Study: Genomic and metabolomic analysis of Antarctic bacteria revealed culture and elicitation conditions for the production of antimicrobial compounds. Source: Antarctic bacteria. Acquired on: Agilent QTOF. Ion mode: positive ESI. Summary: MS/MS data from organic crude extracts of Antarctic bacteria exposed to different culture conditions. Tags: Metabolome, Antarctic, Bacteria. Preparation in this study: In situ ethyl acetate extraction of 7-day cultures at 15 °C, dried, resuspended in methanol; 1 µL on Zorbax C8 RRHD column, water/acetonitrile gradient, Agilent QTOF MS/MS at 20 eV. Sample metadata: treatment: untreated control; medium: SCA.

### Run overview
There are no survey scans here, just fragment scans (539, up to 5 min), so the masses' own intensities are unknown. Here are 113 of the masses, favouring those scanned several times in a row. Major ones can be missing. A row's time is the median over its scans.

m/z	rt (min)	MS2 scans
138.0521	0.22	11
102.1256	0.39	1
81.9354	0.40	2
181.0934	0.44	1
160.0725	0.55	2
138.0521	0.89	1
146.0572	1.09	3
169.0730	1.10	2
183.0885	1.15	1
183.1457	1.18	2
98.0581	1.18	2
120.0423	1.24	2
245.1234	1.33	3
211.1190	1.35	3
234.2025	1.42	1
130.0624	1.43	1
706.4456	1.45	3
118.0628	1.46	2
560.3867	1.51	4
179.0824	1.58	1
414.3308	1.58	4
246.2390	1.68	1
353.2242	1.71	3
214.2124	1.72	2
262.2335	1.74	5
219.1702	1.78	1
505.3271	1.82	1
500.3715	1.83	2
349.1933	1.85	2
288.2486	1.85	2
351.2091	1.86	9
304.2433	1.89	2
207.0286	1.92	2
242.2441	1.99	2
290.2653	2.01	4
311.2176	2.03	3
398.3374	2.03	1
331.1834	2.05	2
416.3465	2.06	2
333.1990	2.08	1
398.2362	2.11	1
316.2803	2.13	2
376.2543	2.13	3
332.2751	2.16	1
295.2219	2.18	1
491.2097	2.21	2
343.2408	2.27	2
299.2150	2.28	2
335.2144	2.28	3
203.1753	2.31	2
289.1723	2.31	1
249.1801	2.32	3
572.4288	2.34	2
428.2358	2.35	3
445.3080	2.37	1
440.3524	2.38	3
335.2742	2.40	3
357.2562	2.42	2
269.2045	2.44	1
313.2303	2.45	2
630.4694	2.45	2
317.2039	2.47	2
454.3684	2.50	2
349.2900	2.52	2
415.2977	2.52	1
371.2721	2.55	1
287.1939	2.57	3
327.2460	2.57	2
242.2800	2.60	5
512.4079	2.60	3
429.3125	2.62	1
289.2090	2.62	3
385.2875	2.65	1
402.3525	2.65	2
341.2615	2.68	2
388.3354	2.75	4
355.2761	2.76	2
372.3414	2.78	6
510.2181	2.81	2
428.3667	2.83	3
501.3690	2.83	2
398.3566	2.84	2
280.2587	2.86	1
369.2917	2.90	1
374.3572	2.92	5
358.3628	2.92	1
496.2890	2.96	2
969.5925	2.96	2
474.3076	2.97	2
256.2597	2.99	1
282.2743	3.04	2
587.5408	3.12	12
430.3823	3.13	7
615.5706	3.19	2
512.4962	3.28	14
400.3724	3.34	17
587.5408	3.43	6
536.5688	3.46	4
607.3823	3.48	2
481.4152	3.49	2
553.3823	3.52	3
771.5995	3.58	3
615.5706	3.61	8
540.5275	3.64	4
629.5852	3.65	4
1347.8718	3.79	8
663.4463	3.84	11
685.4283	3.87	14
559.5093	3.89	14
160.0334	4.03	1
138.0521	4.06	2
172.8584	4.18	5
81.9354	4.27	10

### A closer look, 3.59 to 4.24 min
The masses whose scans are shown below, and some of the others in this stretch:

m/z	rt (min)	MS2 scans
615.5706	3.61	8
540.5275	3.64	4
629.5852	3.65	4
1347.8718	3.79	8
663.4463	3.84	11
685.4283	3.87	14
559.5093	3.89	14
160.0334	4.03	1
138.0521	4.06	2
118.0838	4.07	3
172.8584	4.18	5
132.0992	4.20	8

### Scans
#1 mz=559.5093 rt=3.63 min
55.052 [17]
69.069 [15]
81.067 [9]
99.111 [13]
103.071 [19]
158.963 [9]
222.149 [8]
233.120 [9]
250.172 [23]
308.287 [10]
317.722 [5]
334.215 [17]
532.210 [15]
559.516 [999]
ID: Composition C34H68N2NaO2+; not identified further. Another ion of the same compound would help confirm this.

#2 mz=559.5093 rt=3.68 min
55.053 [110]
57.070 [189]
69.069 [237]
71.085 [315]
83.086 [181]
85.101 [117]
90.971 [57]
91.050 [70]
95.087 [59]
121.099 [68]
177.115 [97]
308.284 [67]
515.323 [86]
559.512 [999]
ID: Tentative composition C34H68N2NaO2+. Another ion of the same compound would help confirm this.
Peak assignments: 55.053 = C4H7+; 57.070 = C4H9+; 69.069 = C5H9+; 71.085 = C5H11+; 83.086 = C6H11+; 85.101 = C6H13+; 95.087 = C7H11+; 559.512 = C34H68N2NaO2+ precursor

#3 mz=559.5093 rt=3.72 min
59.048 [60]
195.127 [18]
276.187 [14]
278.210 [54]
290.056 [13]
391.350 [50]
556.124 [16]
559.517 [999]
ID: Tentative composition C34H68N2NaO2+. Another ion of the same compound would help confirm this.

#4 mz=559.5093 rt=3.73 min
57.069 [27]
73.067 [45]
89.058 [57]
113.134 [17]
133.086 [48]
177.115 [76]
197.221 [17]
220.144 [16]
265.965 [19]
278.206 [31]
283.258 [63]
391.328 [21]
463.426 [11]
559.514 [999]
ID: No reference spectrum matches. No confident formula. By mass alone: 89.058 C4H9O2+, 57.069 C4H9+. Commonly read as 89.058 (polyethylene glycol unit), though other structures fit.

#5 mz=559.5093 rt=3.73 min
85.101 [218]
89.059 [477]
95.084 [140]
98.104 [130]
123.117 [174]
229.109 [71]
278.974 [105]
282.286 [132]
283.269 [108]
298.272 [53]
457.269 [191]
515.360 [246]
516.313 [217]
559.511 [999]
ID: Tentative composition C34H68N2NaO2+. Another ion of the same compound would help confirm this.

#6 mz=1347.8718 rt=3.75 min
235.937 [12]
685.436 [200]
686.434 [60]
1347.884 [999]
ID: Composition C84H126NaO8P2+; not identified further. Another ion of the same compound would help confirm this.

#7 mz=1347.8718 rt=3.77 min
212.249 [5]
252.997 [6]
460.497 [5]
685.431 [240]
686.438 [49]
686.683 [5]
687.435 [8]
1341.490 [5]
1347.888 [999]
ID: Composition C84H126NaO8P2+; not identified further. Another ion of the same compound would help confirm this.

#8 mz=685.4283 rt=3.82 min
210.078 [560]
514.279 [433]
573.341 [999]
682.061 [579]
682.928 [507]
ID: Composition C42H63NaO4P+; not identified further. Another ion of the same compound would help confirm this.
Peak assignments: 573.341 = C35H51NaO3P+

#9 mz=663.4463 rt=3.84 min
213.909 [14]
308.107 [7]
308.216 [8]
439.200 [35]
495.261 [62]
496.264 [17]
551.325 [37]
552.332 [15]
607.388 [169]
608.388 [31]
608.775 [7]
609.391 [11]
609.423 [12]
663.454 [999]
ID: Likely Tris(2,4-di-tert-butylphenyl)phosphate, CC(C)(C)c1ccc(OP(=O)(Oc2ccc(C(C)(C)C)cc2C(C)(C)C)Oc2ccc(C(C)(C)C)cc2C(C)(C)C)c(C(C)(C)C)c1 (C42H63O4P, [M+H]+).
Possible structures for C42H63O4P [M+H]+ (probability): Tris(2,4-di-tert-butylphenyl)phosphate, CC(C)(C)c1ccc(OP(=O)(Oc2ccc(C(C)(C)C)cc2C(C)(C)C)Oc2ccc(C(C)(C)C)cc2C(C)(C)C)c(C(C)(C)C)c1, p=89%; not listed, p=11%
Peak assignments: 439.200 = C26H32O4P+; 495.261 = C30H40O4P+; 551.325 = C34H48O4P+; 607.388 = C38H56O4P+ loss of C4H8; 663.454 = C42H64O4P+ precursor

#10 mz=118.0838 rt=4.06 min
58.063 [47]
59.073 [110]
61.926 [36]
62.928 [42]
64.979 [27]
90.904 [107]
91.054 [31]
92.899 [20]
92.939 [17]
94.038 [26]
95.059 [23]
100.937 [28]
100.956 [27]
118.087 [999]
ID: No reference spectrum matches. No confident formula. Precursor loses C2H4O2 to 58.063. By mass alone: 58.063 C3H8N+.

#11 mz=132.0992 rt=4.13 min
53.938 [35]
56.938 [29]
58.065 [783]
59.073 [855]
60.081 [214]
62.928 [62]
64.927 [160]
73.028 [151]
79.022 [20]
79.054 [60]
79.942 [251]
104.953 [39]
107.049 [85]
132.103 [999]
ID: C6H14NO2+; most likely C6H13NO2 as [M+H]+. No structure assigned.
Possible structures for C6H13NO2 [M+H]+ (probability): Alanine betaine, CC(C(=O)[O-])[N+](C)(C)C, p=11%; not listed, p=89%
Peak assignments: 58.065 = C3H8N+ loss of C3H6O2; 60.081 = C3H10N+ loss of C3H4O2; 73.028 = C3H5O2+ loss of C3H9N; 79.054 = C6H7+ loss of 2 H2O + NH3; 132.103 = C6H14NO2+ precursor

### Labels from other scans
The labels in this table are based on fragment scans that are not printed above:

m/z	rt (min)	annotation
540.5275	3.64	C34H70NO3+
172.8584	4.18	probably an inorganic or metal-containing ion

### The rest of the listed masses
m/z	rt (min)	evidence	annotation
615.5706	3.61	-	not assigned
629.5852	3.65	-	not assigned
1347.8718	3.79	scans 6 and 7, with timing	probably [2M+Na]+ of the molecule that gives 663.4463 (likely Tris(2,4-di-tert-butylphenyl)phosphate), usually a lab contaminant
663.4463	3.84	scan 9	likely Tris(2,4-di-tert-butylphenyl)phosphate, C42H63O4P [M+H]+, usually a lab contaminant
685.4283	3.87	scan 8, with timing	probably [M+Na]+ of the molecule that gives 663.4463 (likely Tris(2,4-di-tert-butylphenyl)phosphate), usually a lab contaminant
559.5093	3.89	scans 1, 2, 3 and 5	probably C34H68N2NaO2+
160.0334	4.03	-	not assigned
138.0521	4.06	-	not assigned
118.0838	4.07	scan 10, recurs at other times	not assigned (perhaps background, or a peak's tail)
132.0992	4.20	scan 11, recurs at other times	probably C6H13NO2 [M+H]+ (perhaps background, or a peak's tail)

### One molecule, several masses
- At 3.84 min, 3 masses probably come from one molecule, likely Tris(2,4-di-tert-butylphenyl)phosphate (C42H63O4P), usually a lab contaminant: 663.4463 [M+H]+, 685.4283 [M+Na]+ and 1347.8718 [2M+Na]+.